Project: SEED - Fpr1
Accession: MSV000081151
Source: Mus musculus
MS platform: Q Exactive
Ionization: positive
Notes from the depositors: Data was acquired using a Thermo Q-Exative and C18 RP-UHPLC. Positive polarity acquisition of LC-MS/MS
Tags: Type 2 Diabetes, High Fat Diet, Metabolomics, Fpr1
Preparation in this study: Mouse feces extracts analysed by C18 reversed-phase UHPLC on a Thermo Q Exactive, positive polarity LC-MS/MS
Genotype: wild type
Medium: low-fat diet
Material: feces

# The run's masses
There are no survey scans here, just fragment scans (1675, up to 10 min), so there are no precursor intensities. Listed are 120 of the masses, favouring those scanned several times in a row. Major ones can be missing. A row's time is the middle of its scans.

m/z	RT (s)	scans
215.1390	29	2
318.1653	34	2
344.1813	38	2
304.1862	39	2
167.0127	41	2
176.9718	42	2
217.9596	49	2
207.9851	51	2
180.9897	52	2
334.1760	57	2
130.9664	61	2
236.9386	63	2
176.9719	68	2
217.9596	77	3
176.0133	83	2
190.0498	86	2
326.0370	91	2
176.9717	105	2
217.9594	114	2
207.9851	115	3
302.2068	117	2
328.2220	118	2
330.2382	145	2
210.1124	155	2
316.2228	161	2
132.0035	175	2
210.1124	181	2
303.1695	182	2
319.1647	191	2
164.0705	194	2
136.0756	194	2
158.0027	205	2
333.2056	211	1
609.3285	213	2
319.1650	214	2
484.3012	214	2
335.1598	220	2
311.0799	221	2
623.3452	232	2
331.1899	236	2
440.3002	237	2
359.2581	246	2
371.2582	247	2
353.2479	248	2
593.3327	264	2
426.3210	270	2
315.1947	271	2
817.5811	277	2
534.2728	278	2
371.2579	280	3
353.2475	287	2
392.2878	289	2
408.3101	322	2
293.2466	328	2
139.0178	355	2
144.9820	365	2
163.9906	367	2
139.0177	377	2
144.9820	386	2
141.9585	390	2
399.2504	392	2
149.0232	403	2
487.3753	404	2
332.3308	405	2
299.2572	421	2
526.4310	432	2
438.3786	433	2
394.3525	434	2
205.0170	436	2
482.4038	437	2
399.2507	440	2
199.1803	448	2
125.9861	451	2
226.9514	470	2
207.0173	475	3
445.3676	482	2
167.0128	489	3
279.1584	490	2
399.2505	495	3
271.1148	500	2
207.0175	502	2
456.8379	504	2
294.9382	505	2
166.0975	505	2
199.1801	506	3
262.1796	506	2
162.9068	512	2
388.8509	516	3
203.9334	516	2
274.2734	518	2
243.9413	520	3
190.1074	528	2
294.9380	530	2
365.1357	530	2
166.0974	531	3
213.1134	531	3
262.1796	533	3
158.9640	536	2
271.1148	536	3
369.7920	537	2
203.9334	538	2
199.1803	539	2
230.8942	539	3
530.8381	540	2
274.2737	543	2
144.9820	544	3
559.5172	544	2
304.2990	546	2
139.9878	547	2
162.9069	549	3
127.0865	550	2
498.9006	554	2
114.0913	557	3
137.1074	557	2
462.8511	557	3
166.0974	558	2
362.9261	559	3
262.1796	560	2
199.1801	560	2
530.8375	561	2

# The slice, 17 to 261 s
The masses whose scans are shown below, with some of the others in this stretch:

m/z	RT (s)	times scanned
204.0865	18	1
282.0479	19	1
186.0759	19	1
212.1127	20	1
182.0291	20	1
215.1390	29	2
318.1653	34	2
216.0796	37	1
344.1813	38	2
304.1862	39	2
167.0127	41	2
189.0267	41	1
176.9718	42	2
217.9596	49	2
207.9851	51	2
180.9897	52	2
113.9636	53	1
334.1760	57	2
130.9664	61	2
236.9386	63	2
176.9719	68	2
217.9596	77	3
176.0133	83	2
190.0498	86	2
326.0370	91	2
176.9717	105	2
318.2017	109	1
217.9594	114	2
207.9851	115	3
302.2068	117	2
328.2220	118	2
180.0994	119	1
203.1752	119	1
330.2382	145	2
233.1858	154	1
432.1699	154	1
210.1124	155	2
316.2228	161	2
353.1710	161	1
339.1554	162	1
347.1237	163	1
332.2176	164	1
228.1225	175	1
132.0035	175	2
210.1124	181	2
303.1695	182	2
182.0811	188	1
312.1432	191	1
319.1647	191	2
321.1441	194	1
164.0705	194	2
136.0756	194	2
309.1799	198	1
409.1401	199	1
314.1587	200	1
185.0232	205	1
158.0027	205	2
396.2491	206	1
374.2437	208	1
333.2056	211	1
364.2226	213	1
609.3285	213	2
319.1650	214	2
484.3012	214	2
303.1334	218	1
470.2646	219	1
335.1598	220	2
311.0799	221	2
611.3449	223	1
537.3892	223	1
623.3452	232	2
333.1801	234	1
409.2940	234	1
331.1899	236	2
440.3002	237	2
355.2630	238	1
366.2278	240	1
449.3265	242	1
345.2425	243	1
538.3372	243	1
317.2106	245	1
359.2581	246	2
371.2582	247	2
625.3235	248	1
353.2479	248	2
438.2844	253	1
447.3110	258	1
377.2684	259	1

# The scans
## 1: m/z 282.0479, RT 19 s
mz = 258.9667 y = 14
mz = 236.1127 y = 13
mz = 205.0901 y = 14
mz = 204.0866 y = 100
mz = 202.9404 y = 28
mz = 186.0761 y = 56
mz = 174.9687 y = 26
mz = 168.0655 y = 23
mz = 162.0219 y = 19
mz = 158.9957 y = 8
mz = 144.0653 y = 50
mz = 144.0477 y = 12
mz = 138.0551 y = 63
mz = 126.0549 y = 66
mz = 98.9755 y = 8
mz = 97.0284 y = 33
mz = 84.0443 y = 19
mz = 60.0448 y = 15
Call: Fragments with one fitting formula: 144.0653 C6H10NO3+, 126.0549 C6H8NO2+, 97.0284 C5H5O2+, 84.0443 C4H6NO+, 60.0448 C2H6NO+. Often a marker: 84.0443 (glutamate or glutamine fragment); isomers are possible. Formula: undetermined. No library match.

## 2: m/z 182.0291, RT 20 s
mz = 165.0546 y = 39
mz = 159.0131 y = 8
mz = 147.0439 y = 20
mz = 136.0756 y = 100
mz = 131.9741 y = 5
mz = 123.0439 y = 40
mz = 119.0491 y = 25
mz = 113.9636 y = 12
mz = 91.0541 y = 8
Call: Formula: undetermined. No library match.

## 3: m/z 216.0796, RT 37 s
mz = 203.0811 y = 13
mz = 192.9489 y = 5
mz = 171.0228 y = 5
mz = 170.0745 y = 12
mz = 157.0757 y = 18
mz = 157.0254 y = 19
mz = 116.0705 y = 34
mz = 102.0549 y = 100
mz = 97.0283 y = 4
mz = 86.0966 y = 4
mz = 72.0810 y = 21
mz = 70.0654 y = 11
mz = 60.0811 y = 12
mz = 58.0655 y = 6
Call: Tentative composition C8H14N3O2S+. Estimated probability 0.55.
Peaks:
- 171.0228 C6H7N2O2S+ (loss of C2H7N)
- 170.0745 C7H12N3S+ (loss of CH2O2)
- 116.0705 C5H10NO2+
- 102.0549 C4H8NO2+
- 97.0283 C5H5O2+
- 86.0966 C5H12N+
- 72.0810 C4H10N+
- 70.0654 C4H8N+
- 60.0811 C3H10N+
- 58.0655 C3H8N+

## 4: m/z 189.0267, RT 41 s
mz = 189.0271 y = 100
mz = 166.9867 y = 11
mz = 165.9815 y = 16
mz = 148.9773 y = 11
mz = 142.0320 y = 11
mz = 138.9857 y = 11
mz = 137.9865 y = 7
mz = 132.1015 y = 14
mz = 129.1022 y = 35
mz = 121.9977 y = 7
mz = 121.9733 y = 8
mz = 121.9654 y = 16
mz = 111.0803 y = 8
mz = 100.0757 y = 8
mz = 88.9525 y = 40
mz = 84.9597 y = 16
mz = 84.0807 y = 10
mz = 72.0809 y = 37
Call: Ion formula C7H6N2NaO3+; adduct and structure open. This ion alone may not settle the call. Much of the strong signal is not assigned to this ion.

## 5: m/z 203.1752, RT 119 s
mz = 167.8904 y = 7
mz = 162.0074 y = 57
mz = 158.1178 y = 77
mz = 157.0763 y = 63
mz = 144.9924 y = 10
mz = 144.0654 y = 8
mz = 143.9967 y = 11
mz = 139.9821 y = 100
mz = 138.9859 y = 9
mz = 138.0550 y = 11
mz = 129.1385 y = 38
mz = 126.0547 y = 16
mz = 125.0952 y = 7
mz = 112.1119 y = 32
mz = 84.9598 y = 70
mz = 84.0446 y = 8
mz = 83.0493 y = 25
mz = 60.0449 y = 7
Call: Neutral losses: C2H7N to 158.1178, C3H9NO2 to 112.1119. Fragments with one fitting formula: 158.1178 C8H16NO2+, 129.1385 C7H17N2+, 112.1119 C7H14N+, 60.0449 C2H6NO+. Formula: undetermined. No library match.

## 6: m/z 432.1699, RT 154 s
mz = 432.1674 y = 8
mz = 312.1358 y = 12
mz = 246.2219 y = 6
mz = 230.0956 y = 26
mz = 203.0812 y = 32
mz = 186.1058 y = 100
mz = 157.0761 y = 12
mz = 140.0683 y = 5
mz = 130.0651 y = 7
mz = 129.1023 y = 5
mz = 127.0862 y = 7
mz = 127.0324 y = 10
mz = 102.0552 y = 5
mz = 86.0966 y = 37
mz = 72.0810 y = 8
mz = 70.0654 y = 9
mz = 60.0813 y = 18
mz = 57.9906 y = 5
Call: Ranked ion formulas (unconfirmed): C20H26N5O4S+, score 0.66. The first would be C20H25N5O4S as [M+H]+. Under C20H26N5O4S+: fragments: 203.0812 C11H11N2O2+, 186.1058 C8H16N3S+, 157.0761 C10H9N2+, 130.0651 C9H8N+, 129.1023 C6H13N2O+, 127.0862 C6H11N2O+, 127.0324 C5H7N2S+, 102.0552 C4H8NO2+, 86.0966 C5H12N+, 72.0810 C4H10N+, 70.0654 C4H8N+, 60.0813 C3H10N+. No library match.

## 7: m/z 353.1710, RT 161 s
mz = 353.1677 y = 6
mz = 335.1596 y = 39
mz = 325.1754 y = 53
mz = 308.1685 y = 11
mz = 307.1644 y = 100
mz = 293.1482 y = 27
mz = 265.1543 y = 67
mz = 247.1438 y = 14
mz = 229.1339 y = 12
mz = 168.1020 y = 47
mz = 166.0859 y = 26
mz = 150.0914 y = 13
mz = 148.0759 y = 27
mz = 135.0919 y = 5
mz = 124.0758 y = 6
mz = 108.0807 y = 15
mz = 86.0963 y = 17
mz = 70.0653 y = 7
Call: C17H25N2O6+ fits the precursor's mass; [M+H]+ of C17H24N2O6. Structure not assigned.
Peaks:
- 353.1677 C17H25N2O6+ precursor
- 335.1596 C17H23N2O5+ (loss of H2O)
- 325.1754 C16H25N2O5+ (loss of CO)
- 307.1644 C16H23N2O4+ (loss of CH2O2)
- 265.1543 C14H21N2O3+ (loss of C3H4O3)
- 247.1438 C14H19N2O2+
- 229.1339 C14H17N2O+
- 168.1020 C9H14NO2+
- 166.0859 C9H12NO2+
- 150.0914 C9H12NO+
- 148.0759 C9H10NO+
- 135.0919 C8H11N2+
- 124.0758 C7H10NO+
- 108.0807 C7H10N+
- 86.0963 C5H12N+
- 70.0653 C4H8N+

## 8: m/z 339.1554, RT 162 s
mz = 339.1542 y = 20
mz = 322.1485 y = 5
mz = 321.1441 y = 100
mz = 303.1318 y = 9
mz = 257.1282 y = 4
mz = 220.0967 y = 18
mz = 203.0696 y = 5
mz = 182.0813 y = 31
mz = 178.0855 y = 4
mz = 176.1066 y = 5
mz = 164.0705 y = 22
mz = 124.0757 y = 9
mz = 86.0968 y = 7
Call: Tentative composition C16H23N2O6+. This ion alone may not settle the call. Estimated probability 0.56.
Peaks:
- 339.1542 C16H23N2O6+ precursor
- 321.1441 C16H21N2O5+ (loss of H2O)
- 257.1282 C15H17N2O2+
- 220.0967 C12H14NO3+
- 203.0696 C12H11O3+
- 182.0813 C9H12NO3+
- 178.0855 C10H12NO2+
- 176.1066 C11H14NO+
- 164.0705 C9H10NO2+
- 124.0757 C7H10NO+
- 86.0968 C5H12N+

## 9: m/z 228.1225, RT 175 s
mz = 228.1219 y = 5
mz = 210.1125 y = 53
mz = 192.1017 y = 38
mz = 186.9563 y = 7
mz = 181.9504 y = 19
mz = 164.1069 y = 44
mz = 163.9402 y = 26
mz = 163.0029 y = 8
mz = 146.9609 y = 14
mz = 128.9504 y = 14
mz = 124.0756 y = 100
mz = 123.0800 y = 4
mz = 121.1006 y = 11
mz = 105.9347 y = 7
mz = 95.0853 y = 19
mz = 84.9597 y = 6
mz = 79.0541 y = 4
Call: Tentative composition C11H18NO4+. Estimated probability 0.82.
Peaks:
- 228.1219 C11H18NO4+ precursor
- 210.1125 C11H16NO3+ (loss of H2O)
- 192.1017 C11H14NO2+ (loss of 2 H2O)
- 164.1069 C10H14NO+ (loss of CH2O2 + H2O)
- 124.0756 C7H10NO+
- 123.0800 C8H11O+
- 121.1006 C9H13+
- 95.0853 C7H11+
- 79.0541 C6H7+

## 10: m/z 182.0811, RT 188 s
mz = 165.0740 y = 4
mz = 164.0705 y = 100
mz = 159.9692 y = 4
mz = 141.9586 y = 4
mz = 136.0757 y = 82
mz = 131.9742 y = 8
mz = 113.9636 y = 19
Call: C9H12NO3+; most likely C9H11NO3 as [M+H]+. No structure assigned. Estimated probability 0.90.
Peaks:
- 164.0705 C9H10NO2+ (loss of H2O)
- 136.0757 C8H10NO+ (loss of CH2O2)

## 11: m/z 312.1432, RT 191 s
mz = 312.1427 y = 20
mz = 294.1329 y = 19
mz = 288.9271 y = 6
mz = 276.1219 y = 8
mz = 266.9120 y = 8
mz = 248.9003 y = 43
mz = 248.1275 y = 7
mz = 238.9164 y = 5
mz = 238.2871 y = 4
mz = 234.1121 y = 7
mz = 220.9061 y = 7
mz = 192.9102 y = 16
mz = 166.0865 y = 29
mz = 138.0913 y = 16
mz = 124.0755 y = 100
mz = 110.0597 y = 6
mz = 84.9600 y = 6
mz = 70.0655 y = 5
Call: Neutral losses: H2O to 294.1329, C6H10O4 to 166.0865. Fragments with one fitting formula: 166.0865 C9H12NO2+, 138.0913 C8H12NO+, 124.0755 C7H10NO+, 110.0597 C6H8NO+, 70.0655 C4H8N+. Formula: undetermined. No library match.

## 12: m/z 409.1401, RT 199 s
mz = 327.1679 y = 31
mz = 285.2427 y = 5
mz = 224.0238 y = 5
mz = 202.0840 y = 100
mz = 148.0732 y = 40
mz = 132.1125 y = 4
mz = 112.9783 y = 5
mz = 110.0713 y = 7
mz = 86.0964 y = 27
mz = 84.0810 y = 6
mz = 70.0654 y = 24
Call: Fragments with one fitting formula: 110.0713 C5H8N3+, 86.0964 C5H12N+, 84.0810 C5H10N+, 70.0654 C4H8N+. Often a marker: 86.0964 (leucine or isoleucine immonium), 70.0654 (proline immonium); isomers are possible. Formula: undetermined. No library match.

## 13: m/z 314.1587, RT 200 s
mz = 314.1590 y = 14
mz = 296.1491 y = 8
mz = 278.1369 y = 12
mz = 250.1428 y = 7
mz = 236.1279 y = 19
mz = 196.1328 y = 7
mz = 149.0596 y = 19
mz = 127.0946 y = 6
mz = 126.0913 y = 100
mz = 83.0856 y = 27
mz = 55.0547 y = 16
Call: Ion formula C15H24NO6+; adduct and structure open. Estimated probability 0.97. Likely class: Carboxylic acids and derivatives.
Peaks:
- 314.1590 C15H24NO6+ precursor
- 296.1491 C15H22NO5+ (loss of H2O)
- 250.1428 C14H20NO3+ (loss of CH2O2 + H2O)
- 236.1279 C13H18NO3+ (loss of C2H6O3)
- 196.1328 C11H18NO2+
- 149.0596 C9H9O2+
- 126.0913 C7H12NO+
- 83.0856 C6H11+
- 55.0547 C4H7+

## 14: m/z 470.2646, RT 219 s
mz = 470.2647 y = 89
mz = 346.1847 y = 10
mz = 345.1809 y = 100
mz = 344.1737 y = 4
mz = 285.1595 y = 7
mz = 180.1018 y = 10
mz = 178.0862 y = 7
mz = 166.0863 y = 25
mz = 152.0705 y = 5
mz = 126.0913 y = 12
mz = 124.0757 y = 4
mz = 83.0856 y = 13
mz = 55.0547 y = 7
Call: Ion formula C26H36N3O5+; adduct and structure open. May be an in-source fragment. Estimated probability 0.92.
Peaks:
- 470.2647 C26H36N3O5+ precursor
- 345.1809 C19H25N2O4+
- 285.1595 C17H21N2O2+
- 180.1018 C10H14NO2+
- 178.0862 C10H12NO2+
- 166.0863 C9H12NO2+
- 152.0705 C8H10NO2+
- 126.0913 C7H12NO+
- 124.0757 C7H10NO+
- 83.0856 C6H11+
- 55.0547 C4H7+

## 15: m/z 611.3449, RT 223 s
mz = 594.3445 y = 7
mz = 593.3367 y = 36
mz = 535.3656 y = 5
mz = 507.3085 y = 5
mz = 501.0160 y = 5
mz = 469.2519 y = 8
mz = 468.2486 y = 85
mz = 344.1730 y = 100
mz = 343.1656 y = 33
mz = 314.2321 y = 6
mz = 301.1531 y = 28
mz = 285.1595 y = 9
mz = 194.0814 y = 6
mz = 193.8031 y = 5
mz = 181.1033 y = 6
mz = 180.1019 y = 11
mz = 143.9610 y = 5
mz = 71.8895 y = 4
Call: C33H47N4O7+; most likely C33H46N4O7 as [M+H]+. No structure assigned. Estimated probability 0.93. Likely class: Tetrapyrroles and derivatives.
Peaks:
- 468.2486 C26H34N3O5+
- 344.1730 C19H24N2O4+•
- 343.1656 C19H23N2O4+
- 314.2321 C17H32NO4+
- 301.1531 C14H23NO6+•
- 285.1595 C17H21N2O2+
- 194.0814 C10H12NO3+
- 180.1019 C10H14NO2+

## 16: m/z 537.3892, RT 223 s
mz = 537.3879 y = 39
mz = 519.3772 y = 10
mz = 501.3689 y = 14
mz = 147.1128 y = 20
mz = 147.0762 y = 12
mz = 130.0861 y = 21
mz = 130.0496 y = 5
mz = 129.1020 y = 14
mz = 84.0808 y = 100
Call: C30H53N2O6+; most likely C30H52N2O6 as [M+H]+. No structure assigned. Estimated probability 0.95. Likely class: Steroids and steroid derivatives.
Peaks:
- 537.3879 C30H53N2O6+ precursor
- 519.3772 C30H51N2O5+ (loss of H2O)
- 501.3689 C30H49N2O4+ (loss of 2 H2O)
- 147.1128 C6H15N2O2+
- 147.0762 C5H11N2O3+
- 130.0861 C6H12NO2+
- 130.0496 C5H8NO3+
- 129.1020 C6H13N2O+
- 84.0808 C5H10N+

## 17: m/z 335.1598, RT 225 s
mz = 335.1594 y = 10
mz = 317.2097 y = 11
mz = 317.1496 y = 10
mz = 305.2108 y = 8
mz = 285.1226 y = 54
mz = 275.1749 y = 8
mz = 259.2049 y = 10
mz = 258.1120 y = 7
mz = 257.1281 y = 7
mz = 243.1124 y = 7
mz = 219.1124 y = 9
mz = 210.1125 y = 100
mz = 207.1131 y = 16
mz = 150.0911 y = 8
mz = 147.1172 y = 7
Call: Ion formula C17H23N2O5+; adduct and structure open. This scan alone may not settle the call. Estimated probability 0.92.
Peaks:
- 335.1594 C17H23N2O5+ precursor
- 317.1496 C17H21N2O4+ (loss of H2O)
- 285.1226 C16H17N2O3+
- 258.1120 C15H16NO3+ (loss of C2H7NO2)
- 257.1281 C15H17N2O2+ (loss of C2H6O3)
- 243.1124 C14H15N2O2+ (loss of C3H8O3)
- 219.1124 C12H15N2O2+
- 210.1125 C11H16NO3+
- 207.1131 C11H15N2O2+
- 150.0911 C9H12NO+
- 147.1172 C11H15+

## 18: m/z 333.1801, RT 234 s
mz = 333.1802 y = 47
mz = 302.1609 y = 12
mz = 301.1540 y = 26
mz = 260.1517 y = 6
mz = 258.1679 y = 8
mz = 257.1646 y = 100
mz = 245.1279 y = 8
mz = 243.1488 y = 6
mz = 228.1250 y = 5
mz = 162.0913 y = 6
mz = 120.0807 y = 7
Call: C18H25N2O4+; most likely C18H24N2O4 as [M+H]+. No structure assigned. Estimated probability 0.98.
Peaks:
- 333.1802 C18H25N2O4+ precursor
- 301.1540 C17H21N2O3+ (loss of CH4O)
- 257.1646 C16H21N2O+ (loss of C2H4O3)
- 245.1279 C14H17N2O2+ (loss of C4H8O2)
- 243.1488 C15H19N2O+ (loss of C3H6O3)
- 162.0913 C10H12NO+
- 120.0807 C8H10N+

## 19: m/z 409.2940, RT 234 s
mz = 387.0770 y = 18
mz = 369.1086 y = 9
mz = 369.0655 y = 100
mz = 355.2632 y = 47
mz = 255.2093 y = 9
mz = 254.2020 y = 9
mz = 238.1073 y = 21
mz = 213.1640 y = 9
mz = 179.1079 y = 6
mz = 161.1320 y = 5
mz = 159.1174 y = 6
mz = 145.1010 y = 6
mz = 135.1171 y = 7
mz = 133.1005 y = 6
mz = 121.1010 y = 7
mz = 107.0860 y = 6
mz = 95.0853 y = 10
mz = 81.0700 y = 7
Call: Tentative composition C24H41O5+. Much of the strong signal is not assigned to this ion.

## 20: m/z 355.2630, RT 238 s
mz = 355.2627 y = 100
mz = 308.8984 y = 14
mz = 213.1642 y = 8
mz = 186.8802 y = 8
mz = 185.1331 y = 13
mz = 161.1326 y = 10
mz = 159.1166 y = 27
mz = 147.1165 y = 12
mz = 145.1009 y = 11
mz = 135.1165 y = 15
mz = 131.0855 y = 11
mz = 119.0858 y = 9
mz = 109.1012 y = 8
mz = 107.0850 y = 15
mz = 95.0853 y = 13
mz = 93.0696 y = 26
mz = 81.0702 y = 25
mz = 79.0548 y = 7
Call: Ion formula C24H35O2+; adduct and structure open. Estimated probability 1.00. Likely class: Steroids and steroid derivatives.
Peaks:
- 355.2627 C24H35O2+ precursor
- 213.1642 C16H21+
- 185.1331 C14H17+
- 161.1326 C12H17+
- 159.1166 C12H15+
- 147.1165 C11H15+
- 145.1009 C11H13+
- 135.1165 C10H15+
- 131.0855 C10H11+
- 119.0858 C9H11+
- 109.1012 C8H13+
- 107.0850 C8H11+
- 95.0853 C7H11+
- 93.0696 C7H9+
- 81.0702 C6H9+
- 79.0548 C6H7+

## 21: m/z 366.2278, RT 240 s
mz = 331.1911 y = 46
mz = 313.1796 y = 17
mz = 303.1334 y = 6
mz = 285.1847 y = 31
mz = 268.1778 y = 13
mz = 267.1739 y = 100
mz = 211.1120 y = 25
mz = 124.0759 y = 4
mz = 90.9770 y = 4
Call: C20H32NO5+; most likely C20H28O5 as [M+NH4]+. No structure assigned. Estimated probability 0.96. Likely class: Prenol lipids.
Peaks:
- 331.1911 C20H27O4+ (loss of H2O + NH3)
- 313.1796 C20H25O3+ (loss of 2 H2O + NH3)
- 285.1847 C19H25O2+
- 267.1739 C19H23O+

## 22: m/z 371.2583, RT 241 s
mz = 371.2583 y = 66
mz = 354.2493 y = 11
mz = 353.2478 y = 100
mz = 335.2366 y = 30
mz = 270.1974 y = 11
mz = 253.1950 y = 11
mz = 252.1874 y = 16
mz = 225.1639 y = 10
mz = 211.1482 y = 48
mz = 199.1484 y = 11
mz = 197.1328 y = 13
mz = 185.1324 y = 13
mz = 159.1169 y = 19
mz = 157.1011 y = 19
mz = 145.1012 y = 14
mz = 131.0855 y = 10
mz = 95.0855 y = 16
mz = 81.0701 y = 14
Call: Ion formula C24H35O3+; adduct and structure open. Estimated probability 1.00. Likely class: Steroids and steroid derivatives.
Peaks:
- 371.2583 C24H35O3+ precursor
- 353.2478 C24H33O2+ (loss of H2O)
- 335.2366 C24H31O+ (loss of 2 H2O)
- 270.1974 C19H26O+•
- 253.1950 C19H25+
- 252.1874 C19H24+•
- 225.1639 C17H21+
- 211.1482 C16H19+
- 199.1484 C15H19+
- 197.1328 C15H17+
- 185.1324 C14H17+
- 159.1169 C12H15+
- 157.1011 C12H13+
- 145.1012 C11H13+
- 131.0855 C10H11+
- 95.0855 C7H11+
- 81.0701 C6H9+

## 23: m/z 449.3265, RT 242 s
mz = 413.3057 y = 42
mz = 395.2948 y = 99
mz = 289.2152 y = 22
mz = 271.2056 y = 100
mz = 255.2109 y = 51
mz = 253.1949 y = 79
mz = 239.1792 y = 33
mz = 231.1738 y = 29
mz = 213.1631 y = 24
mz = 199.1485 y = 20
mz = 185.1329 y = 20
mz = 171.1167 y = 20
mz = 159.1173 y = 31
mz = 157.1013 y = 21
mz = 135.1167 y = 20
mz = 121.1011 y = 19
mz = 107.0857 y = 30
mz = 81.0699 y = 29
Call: Ion formula C27H45O5+; adduct and structure open. Estimated probability 1.00. Likely class: Steroids and steroid derivatives.
Peaks:
- 413.3057 C27H41O3+ (loss of 2 H2O)
- 395.2948 C27H39O2+ (loss of 3 H2O)
- 289.2152 C19H29O2+
- 271.2056 C19H27O+
- 255.2109 C19H27+
- 239.1792 C18H23+
- 231.1738 C16H23O+
- 213.1631 C16H21+
- 199.1485 C15H19+
- 185.1329 C14H17+
- 171.1167 C13H15+
- 159.1173 C12H15+
- 157.1013 C12H13+
- 135.1167 C10H15+
- 121.1011 C9H13+
- 107.0857 C8H11+
- 81.0699 C6H9+
Chance of each structure:
- CC(CCC(O)C(C)C1C(O)CC2C3C(O)CC4CC(O)CCC4(C)C3CCC21C)C(=O)O as [M+H-H2O]+, p=0.17
- CC(CCC(O)C(C)C1CCC2C3C(O)CC4CC(O)CCC4(C)C3CC(O)C12C)C(=O)O as [M+H-H2O]+, p=0.09
- CC1CCC(C(C)C2CCC3C4C(O)CC5CC(O)CCC5(C)C4CC(O)C23C)OC1=O as [M+H]+, p=0.03
- CC(CCC(O)C(C)C(=O)O)C1C(O)CC2C3C(O)CC4CC(O)CCC4(C)C3CCC21C as [M+H-H2O]+, p=0.03
- none of these, p=0.68

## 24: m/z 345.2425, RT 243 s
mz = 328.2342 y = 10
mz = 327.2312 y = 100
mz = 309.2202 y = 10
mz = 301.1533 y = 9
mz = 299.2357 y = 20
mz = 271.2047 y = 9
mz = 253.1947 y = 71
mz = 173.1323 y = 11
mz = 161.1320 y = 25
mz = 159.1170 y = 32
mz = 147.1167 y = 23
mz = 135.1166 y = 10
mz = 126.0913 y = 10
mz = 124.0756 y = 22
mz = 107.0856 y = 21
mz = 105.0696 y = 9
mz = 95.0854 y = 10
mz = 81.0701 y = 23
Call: Ion formula C22H33O3+; adduct and structure open. Estimated probability 1.00.
Peaks:
- 327.2312 C22H31O2+ (loss of H2O)
- 309.2202 C22H29O+ (loss of 2 H2O)
- 299.2357 C21H31O+ (loss of CH2O2)
- 271.2047 C19H27O+ (loss of C3H6O2)
- 253.1947 C19H25+ (loss of C3H8O3)
- 173.1323 C13H17+
- 161.1320 C12H17+
- 159.1170 C12H15+
- 147.1167 C11H15+
- 135.1166 C10H15+
- 107.0856 C8H11+
- 105.0696 C8H9+
- 95.0854 C7H11+
- 81.0701 C6H9+

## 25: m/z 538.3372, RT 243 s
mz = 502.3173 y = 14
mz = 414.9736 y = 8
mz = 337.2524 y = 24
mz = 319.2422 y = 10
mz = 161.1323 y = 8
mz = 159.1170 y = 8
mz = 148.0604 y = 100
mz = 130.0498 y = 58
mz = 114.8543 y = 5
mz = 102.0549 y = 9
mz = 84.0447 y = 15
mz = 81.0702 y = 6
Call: C29H48NO8+; most likely C29H47NO8 as [M+H]+. No structure assigned. Estimated probability 0.98. Likely class: Steroids and steroid derivatives.
Peaks:
- 502.3173 C29H44NO6+ (loss of 2 H2O)
- 161.1323 C12H17+
- 159.1170 C12H15+
- 148.0604 C5H10NO4+
- 130.0498 C5H8NO3+
- 102.0549 C4H8NO2+
- 84.0447 C4H6NO+
- 81.0702 C6H9+

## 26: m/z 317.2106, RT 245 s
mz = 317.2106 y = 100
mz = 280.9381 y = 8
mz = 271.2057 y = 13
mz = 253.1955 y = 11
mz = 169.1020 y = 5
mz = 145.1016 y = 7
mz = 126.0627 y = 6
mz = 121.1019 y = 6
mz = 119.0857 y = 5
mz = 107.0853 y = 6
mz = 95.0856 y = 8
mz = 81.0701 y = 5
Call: Ion formula C20H29O3+; adduct and structure open. Estimated probability 0.99.
Peaks:
- 317.2106 C20H29O3+ precursor
- 271.2057 C19H27O+ (loss of CH2O2)
- 253.1955 C19H25+ (loss of CH2O2 + H2O)
- 169.1020 C13H13+
- 145.1016 C11H13+
- 121.1019 C9H13+
- 119.0857 C9H11+
- 107.0853 C8H11+
- 95.0856 C7H11+
- 81.0701 C6H9+
Chance of each structure:
- 6beta,7beta-Dihydroxykaurenoic acid, C=C1CC23CC1CCC2C1(C)CCCC(C)(C(=O)O)C1C(O)C3O as [M+H-H2O]+, p=0.13
- C=C1C(=O)C23CCC4C(C)(C(=O)O)CCCC4(C)C2CCC1C3 as [M+H]+, p=0.07
- C=C1CC23CC1CCC2C1(C)CCCCC2C(=O)OC(C21)C3O as [M+H]+, p=0.06
- C=C1C(=O)C23CCC1CC2C1(C)CCCC(C)(C(=O)O)C1CC3 as [M+H]+, p=0.05
- C=C1CC23CCC1CC2C1(C)CCCC2(C)C(=O)OC(C21)C3O as [M+H]+, p=0.04
- none of these, p=0.65

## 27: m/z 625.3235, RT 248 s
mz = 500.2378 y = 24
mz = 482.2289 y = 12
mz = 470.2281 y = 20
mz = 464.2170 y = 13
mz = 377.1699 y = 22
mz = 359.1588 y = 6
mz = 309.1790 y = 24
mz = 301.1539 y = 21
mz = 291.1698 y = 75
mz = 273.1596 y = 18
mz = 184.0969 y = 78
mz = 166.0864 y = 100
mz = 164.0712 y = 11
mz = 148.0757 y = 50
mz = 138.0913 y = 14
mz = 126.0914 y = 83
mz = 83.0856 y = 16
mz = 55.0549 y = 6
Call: C33H45N4O8+; most likely C33H44N4O8 as [M+H]+. No structure assigned. This scan alone may not settle the call. Estimated probability 0.88.
Peaks:
- 500.2378 C26H34N3O7+
- 482.2289 C26H32N3O6+
- 470.2281 C25H32N3O6+
- 464.2170 C26H30N3O5+
- 377.1699 C19H25N2O6+
- 359.1588 C19H23N2O5+
- 301.1539 C17H21N2O3+
- 291.1698 C16H23N2O3+
- 273.1596 C16H21N2O2+
- 184.0969 C9H14NO3+
- 166.0864 C9H12NO2+
- 164.0712 C9H10NO2+
- 148.0757 C9H10NO+
- 138.0913 C8H12NO+
- 126.0914 C7H12NO+
- 83.0856 C6H11+
- 55.0549 C4H7+

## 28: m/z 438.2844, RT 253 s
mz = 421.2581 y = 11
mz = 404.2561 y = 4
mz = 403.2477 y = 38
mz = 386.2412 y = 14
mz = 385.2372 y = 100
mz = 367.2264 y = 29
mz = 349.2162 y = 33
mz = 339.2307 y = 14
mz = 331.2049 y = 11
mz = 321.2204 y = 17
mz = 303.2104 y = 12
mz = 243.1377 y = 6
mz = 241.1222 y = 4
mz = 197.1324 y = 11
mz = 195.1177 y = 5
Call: C24H40NO6+; most likely C24H36O6 as [M+NH4]+. No structure assigned. Estimated probability 0.98. Likely class: Steroids and steroid derivatives.
Peaks:
- 421.2581 C24H37O6+ (loss of NH3)
- 403.2477 C24H35O5+ (loss of H2O + NH3)
- 385.2372 C24H33O4+ (loss of 2 H2O + NH3)
- 367.2264 C24H31O3+
- 349.2162 C24H29O2+
- 339.2307 C23H31O2+
- 321.2204 C23H29O+
- 303.2104 C23H27+
- 197.1324 C15H17+
- 195.1177 C15H15+

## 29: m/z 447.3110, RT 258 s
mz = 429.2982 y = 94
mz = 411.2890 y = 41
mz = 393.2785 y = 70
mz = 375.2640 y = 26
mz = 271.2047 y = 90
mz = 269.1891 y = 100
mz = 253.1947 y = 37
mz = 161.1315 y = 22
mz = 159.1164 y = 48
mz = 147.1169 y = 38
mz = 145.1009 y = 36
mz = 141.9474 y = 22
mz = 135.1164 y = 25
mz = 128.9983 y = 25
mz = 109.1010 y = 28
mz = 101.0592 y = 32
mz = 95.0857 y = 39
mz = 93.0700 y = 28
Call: Ion formula C27H43O5+; adduct and structure open. Estimated probability 1.00.
Peaks:
- 429.2982 C27H41O4+ (loss of H2O)
- 411.2890 C27H39O3+ (loss of 2 H2O)
- 393.2785 C27H37O2+ (loss of 3 H2O)
- 271.2047 C19H27O+
- 269.1891 C19H25O+
- 253.1947 C19H25+
- 161.1315 C12H17+
- 159.1164 C12H15+
- 147.1169 C11H15+
- 145.1009 C11H13+
- 135.1164 C10H15+
- 109.1010 C8H13+
- 101.0592 C5H9O2+
- 95.0857 C7H11+
- 93.0700 C7H9+

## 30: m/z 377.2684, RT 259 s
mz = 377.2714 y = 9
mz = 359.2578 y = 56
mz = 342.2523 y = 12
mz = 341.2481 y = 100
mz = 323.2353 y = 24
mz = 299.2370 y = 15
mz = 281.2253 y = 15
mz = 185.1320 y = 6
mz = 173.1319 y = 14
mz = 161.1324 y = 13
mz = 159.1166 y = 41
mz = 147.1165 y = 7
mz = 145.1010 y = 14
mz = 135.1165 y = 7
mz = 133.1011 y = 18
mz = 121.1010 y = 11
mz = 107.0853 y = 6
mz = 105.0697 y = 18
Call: C23H37O4+; most likely C23H36O4 as [M+H]+. No structure assigned. Estimated probability 0.91. Likely class: Steroids and steroid derivatives.
Peaks:
- 377.2714 C23H37O4+ precursor
- 359.2578 C23H35O3+ (loss of H2O)
- 341.2481 C23H33O2+ (loss of 2 H2O)
- 299.2370 C21H31O+ (loss of C2H6O3)
- 281.2253 C21H29+
- 185.1320 C14H17+
- 173.1319 C13H17+
- 161.1324 C12H17+
- 159.1166 C12H15+
- 147.1165 C11H15+
- 145.1010 C11H13+
- 135.1165 C10H15+
- 133.1011 C10H13+
- 121.1010 C9H13+
- 107.0853 C8H11+
- 105.0697 C8H9+

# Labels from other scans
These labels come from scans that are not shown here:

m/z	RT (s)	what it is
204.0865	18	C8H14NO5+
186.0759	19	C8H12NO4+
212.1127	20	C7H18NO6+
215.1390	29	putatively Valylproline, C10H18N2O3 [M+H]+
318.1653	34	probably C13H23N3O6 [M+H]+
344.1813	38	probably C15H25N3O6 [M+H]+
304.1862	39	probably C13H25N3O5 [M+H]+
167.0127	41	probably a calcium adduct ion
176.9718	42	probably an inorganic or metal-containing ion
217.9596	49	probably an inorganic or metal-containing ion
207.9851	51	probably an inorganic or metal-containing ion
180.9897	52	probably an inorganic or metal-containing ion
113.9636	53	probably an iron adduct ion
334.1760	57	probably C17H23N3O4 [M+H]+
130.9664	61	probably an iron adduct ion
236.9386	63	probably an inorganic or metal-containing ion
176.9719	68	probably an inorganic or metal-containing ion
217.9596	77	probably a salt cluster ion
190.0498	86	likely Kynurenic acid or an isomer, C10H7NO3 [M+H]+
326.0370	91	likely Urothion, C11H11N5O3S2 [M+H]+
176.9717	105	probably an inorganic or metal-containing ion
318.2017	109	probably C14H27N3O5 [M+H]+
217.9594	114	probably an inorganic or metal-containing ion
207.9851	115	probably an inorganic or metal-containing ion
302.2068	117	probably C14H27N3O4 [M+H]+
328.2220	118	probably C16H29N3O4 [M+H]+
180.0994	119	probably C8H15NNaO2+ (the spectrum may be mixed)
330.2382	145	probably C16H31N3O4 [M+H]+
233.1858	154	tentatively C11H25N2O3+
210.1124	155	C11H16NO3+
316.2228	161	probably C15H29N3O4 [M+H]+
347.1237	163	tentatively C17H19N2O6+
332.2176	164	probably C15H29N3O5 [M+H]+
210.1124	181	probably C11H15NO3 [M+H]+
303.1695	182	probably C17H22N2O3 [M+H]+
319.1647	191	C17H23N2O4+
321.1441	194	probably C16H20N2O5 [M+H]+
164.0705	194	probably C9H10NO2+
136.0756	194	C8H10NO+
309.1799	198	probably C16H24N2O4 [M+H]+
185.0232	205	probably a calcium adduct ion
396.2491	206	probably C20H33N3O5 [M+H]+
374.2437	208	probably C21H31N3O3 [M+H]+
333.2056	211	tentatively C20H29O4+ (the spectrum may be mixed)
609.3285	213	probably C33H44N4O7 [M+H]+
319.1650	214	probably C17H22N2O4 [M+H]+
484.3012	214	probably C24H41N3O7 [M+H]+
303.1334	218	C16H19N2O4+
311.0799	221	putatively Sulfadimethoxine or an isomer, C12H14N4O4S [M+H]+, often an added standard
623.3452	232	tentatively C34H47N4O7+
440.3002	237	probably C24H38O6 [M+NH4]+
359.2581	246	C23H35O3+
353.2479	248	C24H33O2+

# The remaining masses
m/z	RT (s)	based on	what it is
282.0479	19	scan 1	not assigned
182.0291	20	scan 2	not assigned
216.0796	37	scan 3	tentatively C8H14N3O2S+
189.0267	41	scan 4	probably C7H6N2NaO3+ (the spectrum may be mixed)
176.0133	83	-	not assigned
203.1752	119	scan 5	not assigned
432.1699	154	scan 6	not assigned
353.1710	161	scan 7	probably C17H24N2O6 [M+H]+
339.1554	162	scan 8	tentatively C16H23N2O6+
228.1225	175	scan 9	tentatively C11H18NO4+
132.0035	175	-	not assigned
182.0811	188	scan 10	probably C9H11NO3 [M+H]+
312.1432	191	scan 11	not assigned
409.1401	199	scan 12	not assigned
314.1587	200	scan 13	C15H24NO6+
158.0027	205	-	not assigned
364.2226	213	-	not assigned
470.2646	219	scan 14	probably C26H36N3O5+
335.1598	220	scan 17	probably C17H23N2O5+
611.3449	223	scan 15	probably C33H46N4O7 [M+H]+
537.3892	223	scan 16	probably C30H52N2O6 [M+H]+
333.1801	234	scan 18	probably C18H24N2O4 [M+H]+
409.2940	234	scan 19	tentatively C24H41O5+ (the spectrum may be mixed)
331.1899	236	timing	probably [M+H-H2O]+ of the molecule that gives 366.2278 (C20H28O5)
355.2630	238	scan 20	C24H35O2+
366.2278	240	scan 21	probably C20H28O5 [M+NH4]+
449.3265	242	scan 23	C27H45O5+
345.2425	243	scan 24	C22H33O3+
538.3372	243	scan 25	probably C29H47NO8 [M+H]+
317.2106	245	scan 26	C20H29O3+
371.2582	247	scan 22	C24H35O3+
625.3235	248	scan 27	probably C33H44N4O8 [M+H]+
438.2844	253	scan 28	probably C24H36O6 [M+NH4]+
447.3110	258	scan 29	C27H43O5+
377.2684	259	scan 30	probably C23H36O4 [M+H]+

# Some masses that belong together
- At 240 s, 2 masses probably come from one molecule, C20H28O5: 366.2278 [M+NH4]+ and 331.1899 [M+H-H2O]+.